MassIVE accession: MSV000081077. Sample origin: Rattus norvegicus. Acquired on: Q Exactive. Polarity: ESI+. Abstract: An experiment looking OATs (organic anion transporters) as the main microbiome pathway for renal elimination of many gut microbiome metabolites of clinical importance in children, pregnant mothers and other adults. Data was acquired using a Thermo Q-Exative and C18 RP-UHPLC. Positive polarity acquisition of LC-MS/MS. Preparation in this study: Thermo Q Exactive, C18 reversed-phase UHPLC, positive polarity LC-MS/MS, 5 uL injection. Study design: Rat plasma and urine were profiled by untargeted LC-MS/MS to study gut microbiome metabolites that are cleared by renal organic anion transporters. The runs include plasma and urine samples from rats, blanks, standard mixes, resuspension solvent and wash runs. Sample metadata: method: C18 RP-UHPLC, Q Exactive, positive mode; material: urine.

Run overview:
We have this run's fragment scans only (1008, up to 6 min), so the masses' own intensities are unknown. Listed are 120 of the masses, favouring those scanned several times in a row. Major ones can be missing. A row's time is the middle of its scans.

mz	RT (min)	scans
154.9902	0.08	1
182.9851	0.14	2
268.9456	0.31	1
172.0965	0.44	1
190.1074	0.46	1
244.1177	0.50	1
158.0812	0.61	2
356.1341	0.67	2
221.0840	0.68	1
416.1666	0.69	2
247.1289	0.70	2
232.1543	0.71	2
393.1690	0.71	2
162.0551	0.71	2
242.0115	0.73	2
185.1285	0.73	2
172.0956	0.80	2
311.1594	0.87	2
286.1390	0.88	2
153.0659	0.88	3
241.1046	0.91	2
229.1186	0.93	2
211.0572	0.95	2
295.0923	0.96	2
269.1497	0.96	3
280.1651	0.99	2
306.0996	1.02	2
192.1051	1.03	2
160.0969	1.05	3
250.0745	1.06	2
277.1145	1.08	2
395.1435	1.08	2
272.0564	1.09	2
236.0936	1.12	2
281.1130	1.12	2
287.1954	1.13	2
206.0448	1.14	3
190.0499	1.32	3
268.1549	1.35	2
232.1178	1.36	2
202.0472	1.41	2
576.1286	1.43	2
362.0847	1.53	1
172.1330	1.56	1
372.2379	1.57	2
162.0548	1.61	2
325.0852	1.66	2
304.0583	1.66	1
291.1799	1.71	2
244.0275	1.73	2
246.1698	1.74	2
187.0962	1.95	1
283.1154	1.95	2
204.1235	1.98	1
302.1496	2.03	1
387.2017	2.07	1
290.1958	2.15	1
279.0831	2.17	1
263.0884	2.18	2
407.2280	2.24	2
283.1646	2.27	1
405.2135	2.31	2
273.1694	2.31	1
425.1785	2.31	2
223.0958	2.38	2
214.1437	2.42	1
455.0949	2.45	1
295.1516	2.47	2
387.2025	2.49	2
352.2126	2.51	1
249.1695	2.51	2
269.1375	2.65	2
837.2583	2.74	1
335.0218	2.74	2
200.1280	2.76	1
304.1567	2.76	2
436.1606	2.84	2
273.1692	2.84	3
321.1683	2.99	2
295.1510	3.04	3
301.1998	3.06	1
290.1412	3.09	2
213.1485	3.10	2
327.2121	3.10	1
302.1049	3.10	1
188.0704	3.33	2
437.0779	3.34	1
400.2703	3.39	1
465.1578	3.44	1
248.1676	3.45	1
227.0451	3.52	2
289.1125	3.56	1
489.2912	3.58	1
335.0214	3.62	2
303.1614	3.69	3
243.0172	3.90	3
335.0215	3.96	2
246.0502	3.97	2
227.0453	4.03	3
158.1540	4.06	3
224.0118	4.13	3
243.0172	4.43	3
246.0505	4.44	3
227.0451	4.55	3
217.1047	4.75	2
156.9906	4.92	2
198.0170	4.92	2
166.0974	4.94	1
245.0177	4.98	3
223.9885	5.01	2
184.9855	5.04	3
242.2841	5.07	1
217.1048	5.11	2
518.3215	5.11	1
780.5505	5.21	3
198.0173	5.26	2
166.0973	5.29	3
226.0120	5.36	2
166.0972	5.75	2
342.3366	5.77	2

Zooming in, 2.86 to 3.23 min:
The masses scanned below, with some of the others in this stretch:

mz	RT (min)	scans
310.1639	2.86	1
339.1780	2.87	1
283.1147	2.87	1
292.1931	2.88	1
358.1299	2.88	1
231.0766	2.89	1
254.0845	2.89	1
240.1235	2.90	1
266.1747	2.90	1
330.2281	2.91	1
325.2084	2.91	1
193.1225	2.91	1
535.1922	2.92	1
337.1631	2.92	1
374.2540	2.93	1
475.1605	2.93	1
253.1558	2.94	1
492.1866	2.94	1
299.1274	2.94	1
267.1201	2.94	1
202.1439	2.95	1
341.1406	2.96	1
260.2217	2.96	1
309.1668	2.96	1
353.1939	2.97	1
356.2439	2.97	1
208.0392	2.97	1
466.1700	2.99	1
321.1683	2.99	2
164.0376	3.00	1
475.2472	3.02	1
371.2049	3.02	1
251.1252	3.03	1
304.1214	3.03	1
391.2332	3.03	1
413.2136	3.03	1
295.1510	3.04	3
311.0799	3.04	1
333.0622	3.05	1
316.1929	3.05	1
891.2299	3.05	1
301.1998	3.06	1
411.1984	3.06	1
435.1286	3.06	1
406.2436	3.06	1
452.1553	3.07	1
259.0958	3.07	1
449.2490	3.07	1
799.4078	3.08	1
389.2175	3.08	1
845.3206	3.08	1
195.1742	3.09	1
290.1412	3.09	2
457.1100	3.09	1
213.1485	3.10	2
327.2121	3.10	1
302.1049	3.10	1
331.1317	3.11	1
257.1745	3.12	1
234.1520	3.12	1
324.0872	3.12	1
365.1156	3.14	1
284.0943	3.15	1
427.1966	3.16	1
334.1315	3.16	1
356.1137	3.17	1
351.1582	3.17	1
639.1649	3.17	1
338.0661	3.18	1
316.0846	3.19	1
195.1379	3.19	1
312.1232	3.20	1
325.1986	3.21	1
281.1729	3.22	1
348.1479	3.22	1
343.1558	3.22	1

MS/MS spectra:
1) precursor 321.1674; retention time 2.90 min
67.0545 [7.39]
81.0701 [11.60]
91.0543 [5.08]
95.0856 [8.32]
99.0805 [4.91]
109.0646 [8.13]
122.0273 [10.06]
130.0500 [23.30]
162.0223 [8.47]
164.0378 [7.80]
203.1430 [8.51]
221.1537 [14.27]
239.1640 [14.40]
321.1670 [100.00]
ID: By mass alone: 130.0500 C5H8NO3+, 109.0646 C7H9O+, 99.0805 C6H11O+, 95.0856 C7H11+, 91.0543 C7H7+, 81.0701 C6H9+, 67.0545 C5H7+.

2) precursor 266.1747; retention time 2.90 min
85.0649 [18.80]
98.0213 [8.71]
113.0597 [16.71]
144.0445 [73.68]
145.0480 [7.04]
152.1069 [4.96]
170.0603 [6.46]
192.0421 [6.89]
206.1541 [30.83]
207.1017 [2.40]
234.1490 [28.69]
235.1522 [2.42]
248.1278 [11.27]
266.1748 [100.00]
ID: C15H24NO3+; most likely C15H23NO3 as [M+H]+. No structure assigned.
Peak formulas, by exact mass: 85.0649 = C5H9O+; 113.0597 = C6H9O2+; 144.0445 = C9H6NO+; 152.1069 = C9H14NO+; 206.1541 = C13H20NO+ loss of C2H4O2; 234.1490 = C14H20NO2+ loss of CH4O; 266.1748 = C15H24NO3+ precursor

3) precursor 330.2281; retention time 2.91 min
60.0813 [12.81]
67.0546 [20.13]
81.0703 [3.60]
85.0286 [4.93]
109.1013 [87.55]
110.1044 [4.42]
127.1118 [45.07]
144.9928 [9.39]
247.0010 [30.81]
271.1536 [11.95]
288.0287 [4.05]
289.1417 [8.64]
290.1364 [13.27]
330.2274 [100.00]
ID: C17H32NO5+; most likely C17H31NO5 as [M+H]+. No structure assigned.
Peak formulas, by exact mass: 60.0813 = C3H10N+; 67.0546 = C5H7+; 81.0703 = C6H9+; 85.0286 = C4H5O2+; 109.1013 = C8H13+; 127.1118 = C8H15O+; 271.1536 = C14H23O5+ loss of C3H9N; 330.2274 = C17H32NO5+ precursor

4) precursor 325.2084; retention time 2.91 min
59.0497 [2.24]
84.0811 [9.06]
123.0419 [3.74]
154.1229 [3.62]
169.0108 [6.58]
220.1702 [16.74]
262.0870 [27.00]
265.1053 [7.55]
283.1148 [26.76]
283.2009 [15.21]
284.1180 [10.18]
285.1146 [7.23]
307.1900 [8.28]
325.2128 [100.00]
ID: By mass alone: 154.1229 C9H16NO+, 84.0811 C5H10N+, 59.0497 C3H7O+.

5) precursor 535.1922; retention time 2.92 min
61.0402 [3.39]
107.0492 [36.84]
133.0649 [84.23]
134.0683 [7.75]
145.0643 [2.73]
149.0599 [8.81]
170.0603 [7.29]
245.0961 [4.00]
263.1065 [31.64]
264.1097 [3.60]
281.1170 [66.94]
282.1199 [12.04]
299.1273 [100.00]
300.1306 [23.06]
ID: Ranked ion formulas (unconfirmed): C25H31N2O11+ 0.47. By mass alone: 107.0492 C7H7O+.

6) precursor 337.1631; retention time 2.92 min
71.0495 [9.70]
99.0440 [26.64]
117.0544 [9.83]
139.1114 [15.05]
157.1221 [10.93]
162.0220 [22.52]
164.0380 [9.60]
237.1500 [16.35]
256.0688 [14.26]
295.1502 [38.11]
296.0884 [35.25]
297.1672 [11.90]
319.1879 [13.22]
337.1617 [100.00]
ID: Tentative composition C16H26NaO6+. The call may need more than this one scan.

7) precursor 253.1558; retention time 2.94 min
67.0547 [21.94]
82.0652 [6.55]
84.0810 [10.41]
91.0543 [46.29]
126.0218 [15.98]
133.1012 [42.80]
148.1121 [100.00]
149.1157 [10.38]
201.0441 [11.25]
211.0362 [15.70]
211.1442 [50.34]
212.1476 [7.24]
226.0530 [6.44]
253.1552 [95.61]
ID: Tentative composition C13H21N2O3+.
Peak formulas, by exact mass: 67.0547 = C5H7+; 82.0652 = C5H8N+; 84.0810 = C5H10N+; 91.0543 = C7H7+; 133.1012 = C10H13+; 148.1121 = C10H14N+; 211.1442 = C11H19N2O2+ loss of C2H2O; 253.1552 = C13H21N2O3+ precursor

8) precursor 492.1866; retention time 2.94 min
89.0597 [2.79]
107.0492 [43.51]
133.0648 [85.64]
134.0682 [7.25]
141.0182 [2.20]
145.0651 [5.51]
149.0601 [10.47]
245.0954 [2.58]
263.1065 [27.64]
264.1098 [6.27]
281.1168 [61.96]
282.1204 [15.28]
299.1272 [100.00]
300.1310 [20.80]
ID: [M+NH4]+ of C24H26O10; a weak lead is Enterolactone 3''-glucuronide, O=C1OCC(Cc2cccc(OC3OC(C(=O)O)C(O)C(O)C3O)c2)C1Cc1cccc(O)c1 or something close to it. Likely class: Lignan glycosides.
Structure candidates for C24H26O10 [M+NH4]+, most likely first: Enterolactone 3''-glucuronide, O=C1OCC(Cc2cccc(OC3OC(C(=O)O)C(O)C(O)C3O)c2)C1Cc1cccc(O)c1: 0.26; Enterolactone 3'-glucuronide, O=C1OCC(Cc2cccc(O)c2)C1Cc1cccc(OC2OC(C(=O)O)C(O)C(O)C2O)c1: 0.24; other: 0.50
Peak formulas, by exact mass: 107.0492 = C7H7O+; 133.0648 = C9H9O+; 145.0651 = C10H9O+; 149.0601 = C9H9O2+; 263.1065 = C18H15O2+; 281.1168 = C18H17O3+; 299.1272 = C18H19O4+

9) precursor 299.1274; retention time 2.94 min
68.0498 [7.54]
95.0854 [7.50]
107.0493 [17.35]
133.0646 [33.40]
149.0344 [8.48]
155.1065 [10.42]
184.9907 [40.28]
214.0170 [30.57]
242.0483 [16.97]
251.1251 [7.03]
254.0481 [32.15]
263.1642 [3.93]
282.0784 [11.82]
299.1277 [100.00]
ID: Tentative composition C18H19O4+.

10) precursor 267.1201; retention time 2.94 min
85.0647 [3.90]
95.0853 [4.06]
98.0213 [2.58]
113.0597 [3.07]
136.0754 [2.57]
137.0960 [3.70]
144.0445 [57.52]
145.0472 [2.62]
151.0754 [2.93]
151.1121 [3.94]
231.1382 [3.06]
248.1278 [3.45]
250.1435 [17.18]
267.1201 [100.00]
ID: By mass alone: 151.1121 C10H15O+, 137.0960 C9H13O+, 113.0597 C6H9O2+, 95.0853 C7H11+, 85.0647 C5H9O+.

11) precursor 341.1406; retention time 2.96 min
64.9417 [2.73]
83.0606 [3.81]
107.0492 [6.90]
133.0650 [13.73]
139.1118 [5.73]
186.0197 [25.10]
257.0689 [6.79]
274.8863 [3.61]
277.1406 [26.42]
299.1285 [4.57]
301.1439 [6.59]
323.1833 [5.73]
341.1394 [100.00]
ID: By mass alone: 139.1118 C9H15O+, 107.0492 C7H7O+, 83.0606 C4H7N2+.

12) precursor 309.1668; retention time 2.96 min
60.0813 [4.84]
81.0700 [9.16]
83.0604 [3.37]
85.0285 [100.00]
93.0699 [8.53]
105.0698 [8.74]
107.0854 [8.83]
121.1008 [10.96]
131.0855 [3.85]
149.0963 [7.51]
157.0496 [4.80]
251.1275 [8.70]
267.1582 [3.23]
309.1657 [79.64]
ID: Ranked ion formulas (unconfirmed): C15H26NaO5+ 0.11; C12H25N2O7+ 0.09. By mass alone: 121.1008 C9H13+, 107.0854 C8H11+, 105.0698 C8H9+, 93.0699 C7H9+, 85.0285 C4H5O2+, 81.0700 C6H9+.

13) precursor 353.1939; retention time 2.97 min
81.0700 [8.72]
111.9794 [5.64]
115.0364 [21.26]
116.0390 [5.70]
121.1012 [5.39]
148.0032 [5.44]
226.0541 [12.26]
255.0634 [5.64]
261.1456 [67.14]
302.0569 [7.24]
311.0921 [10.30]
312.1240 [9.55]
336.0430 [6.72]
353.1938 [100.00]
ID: By mass alone: 121.1012 C9H13+, 81.0700 C6H9+.

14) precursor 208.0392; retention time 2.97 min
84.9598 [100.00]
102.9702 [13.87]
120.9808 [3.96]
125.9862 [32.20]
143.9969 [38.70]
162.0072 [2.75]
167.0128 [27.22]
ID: Likely calcium adduct ion: CaC7H10N3O2+.

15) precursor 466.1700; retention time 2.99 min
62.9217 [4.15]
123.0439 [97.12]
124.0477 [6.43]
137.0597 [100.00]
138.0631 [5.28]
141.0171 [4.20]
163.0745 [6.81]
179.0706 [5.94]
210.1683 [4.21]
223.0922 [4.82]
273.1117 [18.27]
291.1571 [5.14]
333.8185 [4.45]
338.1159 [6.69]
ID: Tentative composition C22H28NO10+.
Peak formulas, by exact mass: 123.0439 = C7H7O2+; 137.0597 = C8H9O2+; 163.0745 = C10H11O2+; 179.0706 = C10H11O3+; 273.1117 = C16H17O4+

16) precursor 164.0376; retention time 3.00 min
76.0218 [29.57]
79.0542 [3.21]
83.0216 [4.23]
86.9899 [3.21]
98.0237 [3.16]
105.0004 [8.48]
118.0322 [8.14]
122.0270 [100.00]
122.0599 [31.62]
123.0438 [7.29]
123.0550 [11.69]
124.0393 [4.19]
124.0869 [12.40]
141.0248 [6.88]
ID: C5H10NO3S+; most likely C5H9NO3S as [M+H]+. No structure assigned. Likely class: Carboxylic acids and derivatives.
Structure candidates for C5H9NO3S [M+H]+, most likely first: N-acetyl-l-cysteine, CC(=O)NC(CS)C(=O)O: 0.33; other: 0.67
Peak formulas, by exact mass: 76.0218 = C2H6NS+ loss of C3H4O3; 105.0004 = C3H5O2S+ loss of C2H5NO; 118.0322 = C4H8NOS+ loss of CH2O2; 122.0270 = C3H8NO2S+ loss of C2H2O

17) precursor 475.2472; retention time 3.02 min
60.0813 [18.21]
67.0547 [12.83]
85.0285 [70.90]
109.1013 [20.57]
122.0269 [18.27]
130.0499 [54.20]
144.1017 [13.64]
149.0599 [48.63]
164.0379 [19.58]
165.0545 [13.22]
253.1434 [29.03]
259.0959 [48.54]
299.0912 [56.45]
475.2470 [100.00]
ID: C22H39N2O7S+; most likely C22H38N2O7S as [M+H]+. No structure assigned.
Structure candidates for C22H38N2O7S [M+H]+, most likely first: CCCCCC=CC(CC(=O)OC(CC(=O)[O-])C[N+](C)(C)C)SCC(NC(C)=O)C(=O)O (in silico): 0.11; CCCCCC=CC(CC(=O)OC(CCC(=O)[O-])[N+](C)(C)C)SCC(NC(C)=O)C(=O)O (in silico): 0.05; other: 0.84
Peak formulas, by exact mass: 60.0813 = C3H10N+; 67.0547 = C5H7+; 85.0285 = C4H5O2+; 109.1013 = C8H13+; 122.0269 = C3H8NO2S+; 130.0499 = C5H8NO3+; 144.1017 = C7H14NO2+; 149.0599 = C9H9O2+; 164.0379 = C5H10NO3S+; 165.0545 = C9H9O3+; 253.1434 = C14H21O4+; 299.0912 = C9H19N2O7S+; 475.2470 = C22H39N2O7S+ precursor

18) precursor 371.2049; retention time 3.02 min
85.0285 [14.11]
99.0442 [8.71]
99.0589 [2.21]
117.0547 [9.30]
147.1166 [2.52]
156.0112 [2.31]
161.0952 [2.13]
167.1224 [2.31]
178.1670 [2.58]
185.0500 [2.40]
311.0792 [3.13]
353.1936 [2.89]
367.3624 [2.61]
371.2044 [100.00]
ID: Tentative composition C19H31O7+. A better scan would help confirm this.
Peak formulas, by exact mass: 85.0285 = C4H5O2+; 99.0442 = C5H7O2+; 117.0547 = C5H9O3+; 147.1166 = C11H15+; 161.0952 = C11H13O+; 371.2044 = C19H31O7+ precursor

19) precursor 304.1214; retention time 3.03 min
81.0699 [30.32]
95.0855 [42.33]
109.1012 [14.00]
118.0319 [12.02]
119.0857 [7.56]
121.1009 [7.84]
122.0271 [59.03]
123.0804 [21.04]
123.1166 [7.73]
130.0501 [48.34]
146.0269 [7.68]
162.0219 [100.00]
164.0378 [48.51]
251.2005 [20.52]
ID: Ranked ion formulas (unconfirmed): C13H22NO5S+ 0.80. If C13H22NO5S+: peaks explained: 164.0378 C5H10NO3S+, 162.0219 C5H8NO3S+, 146.0269 C5H8NO2S+, 130.0501 C5H8NO3+, 123.1166 C9H15+, 123.0804 C8H11O+, 122.0271 C3H8NO2S+, 121.1009 C9H13+, 119.0857 C9H11+, 118.0319 C4H8NOS+, 109.1012 C8H13+, 95.0855 C7H11+, 81.0699 C6H9+.

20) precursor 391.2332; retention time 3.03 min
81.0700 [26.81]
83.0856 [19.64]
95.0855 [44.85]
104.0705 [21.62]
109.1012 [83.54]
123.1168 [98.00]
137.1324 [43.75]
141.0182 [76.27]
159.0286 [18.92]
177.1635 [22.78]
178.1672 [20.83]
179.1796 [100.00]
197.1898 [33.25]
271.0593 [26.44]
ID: C19H35O8+; most likely C19H34O8 as [M+H]+. No structure assigned.
Peak formulas, by exact mass: 81.0700 = C6H9+; 83.0856 = C6H11+; 95.0855 = C7H11+; 109.1012 = C8H13+; 123.1168 = C9H15+; 137.1324 = C10H17+; 141.0182 = C6H5O4+; 159.0286 = C6H7O5+; 177.1635 = C13H21+; 179.1796 = C13H23+; 197.1898 = C13H25O+

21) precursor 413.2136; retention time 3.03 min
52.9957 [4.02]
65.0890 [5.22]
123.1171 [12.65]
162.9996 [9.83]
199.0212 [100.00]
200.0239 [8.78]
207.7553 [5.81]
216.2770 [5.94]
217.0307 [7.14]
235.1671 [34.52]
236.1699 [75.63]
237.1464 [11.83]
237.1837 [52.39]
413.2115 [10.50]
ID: Elutes with scan 20, and together they fit one molecule, C19H34O8, as [M+H]+ there and [M+Na]+ here. That would make the ion C19H34NaO8+.
Peak formulas, by exact mass: 123.1171 = C9H15+; 199.0212 = C6H8NaO6+; 235.1671 = C13H24NaO2+; 237.1464 = C12H22NaO3+; 413.2115 = C19H34NaO8+ precursor

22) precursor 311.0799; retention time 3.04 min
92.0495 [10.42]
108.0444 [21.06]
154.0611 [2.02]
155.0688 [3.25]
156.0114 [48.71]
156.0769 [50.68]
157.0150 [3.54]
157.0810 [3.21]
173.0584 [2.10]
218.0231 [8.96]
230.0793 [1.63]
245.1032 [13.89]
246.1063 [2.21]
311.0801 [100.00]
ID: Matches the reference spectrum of Sulfadimethoxine. Formula C12H14N4O4S, ion [M+H]+, structure COc1cc(NS(=O)(=O)c2ccc(N)cc2)nc(OC)n1. Could also be Sulfadoxine (COc1ncnc(NS(=O)(=O)c2ccc(N)cc2)c1OC). (Benzenoids / Benzene and substituted derivatives).
Peak formulas, by exact mass: 92.0495 = C6H6N+; 108.0444 = C6H6NO+; 154.0611 = C6H8N3O2+; 156.0114 = C6H6NO2S+; 156.0769 = C6H10N3O2+; 218.0231 = C6H8N3O4S+ loss of C6H7N; 245.1032 = C12H13N4O2+ loss of H2O2S; 311.0801 = C12H15N4O4S+ precursor

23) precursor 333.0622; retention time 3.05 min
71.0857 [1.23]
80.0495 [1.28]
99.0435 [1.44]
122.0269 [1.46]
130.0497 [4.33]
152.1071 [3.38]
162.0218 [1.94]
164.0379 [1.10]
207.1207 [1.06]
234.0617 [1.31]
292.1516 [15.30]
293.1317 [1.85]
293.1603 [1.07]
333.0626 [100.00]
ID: Appears at about the same time as scan 22, and together they fit one molecule, C12H14N4O4S, as [M+H]+ there and [M+Na]+ here. So this ion is probably C12H14N4NaO4S+.

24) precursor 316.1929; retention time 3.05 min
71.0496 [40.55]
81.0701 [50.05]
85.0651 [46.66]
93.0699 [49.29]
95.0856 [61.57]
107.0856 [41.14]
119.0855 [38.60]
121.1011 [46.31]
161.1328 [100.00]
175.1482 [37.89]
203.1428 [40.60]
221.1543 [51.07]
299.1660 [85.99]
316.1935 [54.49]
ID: Tentative composition C16H30NO3S+.
Peak formulas, by exact mass: 71.0496 = C4H7O+; 81.0701 = C6H9+; 85.0651 = C5H9O+; 93.0699 = C7H9+; 95.0856 = C7H11+; 107.0856 = C8H11+; 119.0855 = C9H11+; 121.1011 = C9H13+; 161.1328 = C12H17+; 175.1482 = C13H19+; 203.1428 = C14H19O+; 221.1543 = C14H21O2+; 316.1935 = C16H30NO3S+ precursor

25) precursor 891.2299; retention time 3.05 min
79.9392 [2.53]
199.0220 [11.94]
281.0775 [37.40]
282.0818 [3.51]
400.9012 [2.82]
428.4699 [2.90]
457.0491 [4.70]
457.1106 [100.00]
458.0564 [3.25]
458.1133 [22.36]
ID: C42H44NaO20+; most likely C21H22O10 as [2M+Na]+. No structure assigned. This ion alone may not settle the call.
Peak formulas, by exact mass: 199.0220 = C6H8NaO6+; 281.0775 = C15H14NaO4+; 457.1106 = C21H22NaO10+

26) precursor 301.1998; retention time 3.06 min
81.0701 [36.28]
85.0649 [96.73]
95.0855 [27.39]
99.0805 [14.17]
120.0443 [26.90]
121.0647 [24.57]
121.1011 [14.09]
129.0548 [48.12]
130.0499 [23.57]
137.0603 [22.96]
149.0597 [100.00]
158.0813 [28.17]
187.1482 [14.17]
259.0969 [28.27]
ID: By mass alone: 129.0548 C6H9O3+, 121.1011 C9H13+, 99.0805 C6H11O+, 95.0855 C7H11+, 85.0649 C5H9O+, 81.0701 C6H9+.

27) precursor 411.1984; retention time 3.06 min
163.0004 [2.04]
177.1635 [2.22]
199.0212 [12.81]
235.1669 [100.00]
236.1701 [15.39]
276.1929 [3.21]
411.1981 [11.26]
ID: C19H32NaO8+; most likely C19H32O8 as [M+Na]+. No structure assigned.
Peak formulas, by exact mass: 199.0212 = C6H8NaO6+; 235.1669 = C13H24NaO2+; 411.1981 = C19H32NaO8+ precursor

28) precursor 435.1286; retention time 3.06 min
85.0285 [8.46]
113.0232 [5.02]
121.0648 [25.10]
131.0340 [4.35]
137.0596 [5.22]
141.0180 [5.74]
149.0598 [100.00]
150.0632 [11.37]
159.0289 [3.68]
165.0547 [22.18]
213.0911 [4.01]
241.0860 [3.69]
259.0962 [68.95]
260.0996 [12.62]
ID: Appears at about the same time as scan 25, and the two masses fit one molecule, C21H22O10, as [2M+Na]+ there and [M+H]+ here. So this ion is probably C21H23O10+.
Structure candidates for C21H22O10 [M+H]+, most likely first: CC(C(=O)c1ccc(OC2OC(C(=O)O)C(O)C(O)C2O)cc1O)c1ccc(O)cc1: 0.23; other: 0.77
Peak formulas, by exact mass: 85.0285 = C4H5O2+; 113.0232 = C5H5O3+; 121.0648 = C8H9O+; 131.0340 = C5H7O4+; 137.0596 = C8H9O2+; 141.0180 = C6H5O4+; 149.0598 = C9H9O2+; 165.0547 = C9H9O3+; 213.0911 = C14H13O2+; 259.0962 = C15H15O4+

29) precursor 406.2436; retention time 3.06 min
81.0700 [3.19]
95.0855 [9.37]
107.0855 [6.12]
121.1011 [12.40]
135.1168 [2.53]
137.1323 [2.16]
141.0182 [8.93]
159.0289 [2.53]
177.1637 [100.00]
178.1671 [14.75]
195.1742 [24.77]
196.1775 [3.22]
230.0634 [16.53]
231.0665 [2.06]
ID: Appears at about the same time as scan 27, and the two masses fit one molecule, C19H32O8, as [M+Na]+ there and [M+NH4]+ here. So this ion is probably C19H36NO8+.
Peak formulas, by exact mass: 95.0855 = C7H11+; 107.0855 = C8H11+; 121.1011 = C9H13+; 141.0182 = C6H5O4+; 177.1637 = C13H21+; 195.1742 = C13H23O+

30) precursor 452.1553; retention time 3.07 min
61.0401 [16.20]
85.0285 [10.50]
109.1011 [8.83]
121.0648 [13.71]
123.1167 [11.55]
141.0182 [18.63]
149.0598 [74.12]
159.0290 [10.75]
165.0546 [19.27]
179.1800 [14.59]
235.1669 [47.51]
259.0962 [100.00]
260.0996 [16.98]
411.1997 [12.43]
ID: Elutes with scan 25, and the two masses fit one molecule, C21H22O10, as [2M+Na]+ there and [M+NH4]+ here. The ion is then C21H26NO10+.
Structure candidates for C21H22O10 [M+NH4]+, most likely first: CC(C(=O)c1ccc(OC2OC(C(=O)O)C(O)C(O)C2O)cc1O)c1ccc(O)cc1: 0.15; O=C(CCc1ccccc1O)c1cc(O)ccc1OC1OC(C(=O)O)C(O)C(O)C1O: 0.05; O=C(CCc1ccccc1O)c1cc(OC2OC(C(=O)O)C(O)C(O)C2O)ccc1O: 0.04; other: 0.76
Peak formulas, by exact mass: 85.0285 = C4H5O2+; 109.1011 = C8H13+; 121.0648 = C8H9O+; 123.1167 = C9H15+; 141.0182 = C6H5O4+; 149.0598 = C9H9O2+; 159.0290 = C6H7O5+; 165.0546 = C9H9O3+; 259.0962 = C15H15O4+

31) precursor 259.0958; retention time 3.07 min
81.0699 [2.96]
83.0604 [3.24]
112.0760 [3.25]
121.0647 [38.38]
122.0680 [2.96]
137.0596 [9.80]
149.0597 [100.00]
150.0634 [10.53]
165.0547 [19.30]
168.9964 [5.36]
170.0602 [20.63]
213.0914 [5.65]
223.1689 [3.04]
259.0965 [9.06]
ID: Best structure, with high confidence: O-Desmethylangolensin, CC(C(=O)c1ccc(O)cc1O)c1ccc(O)cc1 (C15H14O4, [M+H]+). Likely class: Stilbenes.
Structure candidates for C15H14O4 [M+H]+, most likely first: O-Desmethylangolensin, CC(C(=O)c1ccc(O)cc1O)c1ccc(O)cc1: 0.94; other: 0.06
Peak formulas, by exact mass: 121.0647 = C8H9O+ (*C(C)c1ccc(O)cc1); 137.0596 = C8H9O2+; 149.0597 = C9H9O2+ (*C(=O)C(C)c1ccc(O)cc1); 165.0547 = C9H9O3+ (*C(C)C(=O)c1ccc(O)cc1O); 213.0914 = C14H13O2+ loss of CH2O2; 259.0965 = C15H15O4+ precursor

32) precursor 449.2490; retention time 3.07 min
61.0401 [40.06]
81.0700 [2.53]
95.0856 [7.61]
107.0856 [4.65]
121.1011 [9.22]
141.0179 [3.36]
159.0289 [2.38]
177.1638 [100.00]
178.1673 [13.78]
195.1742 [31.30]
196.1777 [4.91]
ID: Ranked ion formulas (unconfirmed): C20H37N2O9+ 0.67. If C20H37N2O9+: fragments: 195.1742 C13H23O+, 177.1638 C13H21+, 121.1011 C9H13+, 107.0856 C8H11+, 95.0856 C7H11+.

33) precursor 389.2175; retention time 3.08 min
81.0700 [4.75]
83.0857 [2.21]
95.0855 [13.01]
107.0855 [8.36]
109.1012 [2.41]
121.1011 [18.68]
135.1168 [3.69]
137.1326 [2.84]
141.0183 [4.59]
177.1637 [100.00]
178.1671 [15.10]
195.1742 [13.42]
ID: Comes out with scan 27, and the two masses fit one molecule, C19H32O8, as [M+Na]+ there and [M+H]+ here. The ion is then C19H33O8+.
Peak formulas, by exact mass: 81.0700 = C6H9+; 95.0855 = C7H11+; 107.0855 = C8H11+; 121.1011 = C9H13+; 141.0183 = C6H5O4+; 177.1637 = C13H21+; 195.1742 = C13H23O+

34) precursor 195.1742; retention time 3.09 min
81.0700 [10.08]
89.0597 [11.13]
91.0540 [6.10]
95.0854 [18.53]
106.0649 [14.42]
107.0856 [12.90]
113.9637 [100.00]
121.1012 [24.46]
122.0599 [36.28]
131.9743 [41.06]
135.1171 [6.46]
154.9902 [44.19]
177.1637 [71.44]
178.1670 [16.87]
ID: C13H23O+; most likely C13H22O as [M+H]+. No structure assigned. Some main peaks are unassigned, so the spectrum may be mixed.

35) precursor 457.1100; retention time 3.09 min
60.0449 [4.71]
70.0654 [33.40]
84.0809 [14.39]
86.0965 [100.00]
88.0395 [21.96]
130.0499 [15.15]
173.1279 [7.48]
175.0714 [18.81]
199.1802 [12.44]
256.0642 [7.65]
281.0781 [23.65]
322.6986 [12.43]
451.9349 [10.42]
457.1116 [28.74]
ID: Elutes with scan 25, and the two masses fit one molecule, C21H22O10, as [2M+Na]+ there and [M+Na]+ here. Going by this scan only: Ranked ion formulas (unconfirmed): C19H25N2O7S2+ 0.42. Mass differences fit C6H8O6 to 281.0781. By mass alone: 130.0499 C5H8NO3+, 88.0395 C3H6NO2+, 86.0965 C5H12N+, 84.0809 C5H10N+, 70.0654 C4H8N+.

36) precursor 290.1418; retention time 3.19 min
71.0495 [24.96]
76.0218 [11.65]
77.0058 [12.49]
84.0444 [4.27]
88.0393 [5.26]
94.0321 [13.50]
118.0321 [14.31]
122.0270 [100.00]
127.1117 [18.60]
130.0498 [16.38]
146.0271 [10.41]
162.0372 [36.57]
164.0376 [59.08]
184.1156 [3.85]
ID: C13H24NO4S+; most likely C13H23NO4S as [M+H]+. No structure assigned. Likely class: Carboxylic acids and derivatives.
Peak formulas, by exact mass: 71.0495 = C4H7O+; 76.0218 = C2H6NS+; 77.0058 = C2H5OS+; 84.0444 = C4H6NO+; 88.0393 = C3H6NO2+; 94.0321 = C2H8NOS+; 118.0321 = C4H8NOS+; 122.0270 = C3H8NO2S+; 127.1117 = C8H15O+; 130.0498 = C5H8NO3+; 146.0271 = C5H8NO2S+; 164.0376 = C5H10NO3S+

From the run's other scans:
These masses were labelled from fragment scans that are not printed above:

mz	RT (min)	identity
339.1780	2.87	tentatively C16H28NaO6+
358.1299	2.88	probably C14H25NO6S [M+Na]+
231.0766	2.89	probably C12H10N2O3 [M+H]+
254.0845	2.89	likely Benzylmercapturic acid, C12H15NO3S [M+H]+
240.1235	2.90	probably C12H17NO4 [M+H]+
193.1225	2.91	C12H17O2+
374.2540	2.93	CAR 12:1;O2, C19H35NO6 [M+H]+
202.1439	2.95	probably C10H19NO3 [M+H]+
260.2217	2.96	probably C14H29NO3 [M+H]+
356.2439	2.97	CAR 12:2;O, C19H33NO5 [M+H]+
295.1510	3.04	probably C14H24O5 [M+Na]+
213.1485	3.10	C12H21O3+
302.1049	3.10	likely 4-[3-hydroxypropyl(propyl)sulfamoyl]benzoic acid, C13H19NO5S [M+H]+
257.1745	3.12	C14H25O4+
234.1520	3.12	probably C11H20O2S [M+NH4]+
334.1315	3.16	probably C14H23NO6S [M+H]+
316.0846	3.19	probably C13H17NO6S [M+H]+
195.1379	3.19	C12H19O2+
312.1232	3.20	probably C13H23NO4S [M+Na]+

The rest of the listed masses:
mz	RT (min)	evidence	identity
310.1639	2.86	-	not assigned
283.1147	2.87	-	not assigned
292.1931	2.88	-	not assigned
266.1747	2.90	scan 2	probably C15H23NO3 [M+H]+
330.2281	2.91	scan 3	probably C17H31NO5 [M+H]+
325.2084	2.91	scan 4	not assigned
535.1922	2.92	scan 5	not assigned
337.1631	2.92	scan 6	tentatively C16H26NaO6+
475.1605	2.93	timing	probably [M+H]+ of the molecule that gives 492.1866 (tentatively Enterolactone 3''-glucuronide or an isomer)
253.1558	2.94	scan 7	tentatively C13H21N2O3+
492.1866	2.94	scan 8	tentatively Enterolactone 3''-glucuronide or an isomer, C24H26O10 [M+NH4]+
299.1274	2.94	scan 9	tentatively C18H19O4+
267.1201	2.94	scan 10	not assigned
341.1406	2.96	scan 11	not assigned
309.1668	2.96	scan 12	not assigned
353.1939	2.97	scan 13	not assigned
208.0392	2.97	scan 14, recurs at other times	probably a calcium adduct ion (perhaps background, or a peak's tail)
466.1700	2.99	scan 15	tentatively C22H28NO10+
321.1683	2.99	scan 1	not assigned
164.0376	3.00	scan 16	probably C5H9NO3S [M+H]+
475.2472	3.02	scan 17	probably C22H38N2O7S [M+H]+
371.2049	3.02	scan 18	tentatively C19H31O7+
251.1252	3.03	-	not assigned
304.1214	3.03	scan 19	not assigned
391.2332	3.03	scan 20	probably C19H34O8 [M+H]+
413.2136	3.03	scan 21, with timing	probably [M+Na]+ of the molecule that gives 391.2332 (C19H34O8)
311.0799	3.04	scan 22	putatively Sulfadimethoxine or an isomer, C12H14N4O4S [M+H]+, often an added standard
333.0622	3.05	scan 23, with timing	probably [M+Na]+ of the molecule that gives 311.0799 (putatively Sulfadimethoxine or an isomer), often an added standard
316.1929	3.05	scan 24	tentatively C16H30NO3S+
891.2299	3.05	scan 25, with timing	probably [2M+Na]+ of the molecule that gives 435.1286 (C21H22O10)
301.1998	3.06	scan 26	not assigned
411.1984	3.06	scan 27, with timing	probably [M+Na]+ of the molecule that gives 389.2175 (C19H32O8)
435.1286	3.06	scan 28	probably C21H22O10 [M+H]+
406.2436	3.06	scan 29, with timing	probably [M+NH4]+ of the molecule that gives 389.2175 (C19H32O8)
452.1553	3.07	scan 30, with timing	probably [M+NH4]+ of the molecule that gives 435.1286 (C21H22O10)
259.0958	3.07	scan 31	O-Desmethylangolensin, C15H14O4 [M+H]+
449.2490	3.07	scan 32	not assigned
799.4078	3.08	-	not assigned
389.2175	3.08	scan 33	probably C19H32O8 [M+H]+
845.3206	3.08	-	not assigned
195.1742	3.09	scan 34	probably C13H22O [M+H]+ (the spectrum may be mixed)
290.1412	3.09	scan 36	probably C13H23NO4S [M+H]+
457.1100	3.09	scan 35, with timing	probably [M+Na]+ of the molecule that gives 435.1286 (C21H22O10)
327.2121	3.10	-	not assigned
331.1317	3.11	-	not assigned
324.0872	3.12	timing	probably [M+Na]+ of the molecule that gives 302.1049 (C13H19NO5S)
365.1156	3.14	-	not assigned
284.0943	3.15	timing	probably [M+H-H2O]+ of the molecule that gives 302.1049 (C13H19NO5S)
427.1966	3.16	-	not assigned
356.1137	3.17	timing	probably [M+Na]+ of the molecule that gives 334.1315 (C14H23NO6S)
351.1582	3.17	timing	probably [M+NH4]+ of the molecule that gives 334.1315 (C14H23NO6S)
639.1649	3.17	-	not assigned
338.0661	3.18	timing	probably [M+Na]+ of the molecule that gives 316.0846 (C13H17NO6S)
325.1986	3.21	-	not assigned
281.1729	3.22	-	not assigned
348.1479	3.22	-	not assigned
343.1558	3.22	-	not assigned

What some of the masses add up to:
- At 2.94 min, 2 masses probably come from one molecule, tentatively Enterolactone 3''-glucuronide or an isomer (C24H26O10): 492.1866 [M+NH4]+ and 475.1605 [M+H]+.
- At 3.03 min, 2 masses probably come from one molecule, C19H34O8: 391.2332 [M+H]+ and 413.2136 [M+Na]+.
- At 3.04 min, 2 masses probably come from one molecule, putatively Sulfadimethoxine or an isomer (C12H14N4O4S), often an added standard: 311.0799 [M+H]+ and 333.0622 [M+Na]+.
- At 3.06 min, 4 masses probably come from one molecule, C21H22O10: 435.1286 [M+H]+, 457.1100 [M+Na]+, 452.1553 [M+NH4]+ and 891.2299 [2M+Na]+.
- At 3.08 min, 3 masses probably come from one molecule, C19H32O8: 389.2175 [M+H]+, 411.1984 [M+Na]+ and 406.2436 [M+NH4]+.
- At 3.10 min, 3 masses probably come from one molecule, likely 4-[3-hydroxypropyl(propyl)sulfamoyl]benzoic acid (C13H19NO5S): 302.1049 [M+H]+, 324.0872 [M+Na]+ and 284.0943 [M+H-H2O]+.
- At 3.16 min, 3 masses probably come from one molecule, C14H23NO6S: 334.1315 [M+H]+, 356.1137 [M+Na]+ and 351.1582 [M+NH4]+.
- At 3.19 min, 2 masses probably come from one molecule, C13H17NO6S: 316.0846 [M+H]+ and 338.0661 [M+Na]+.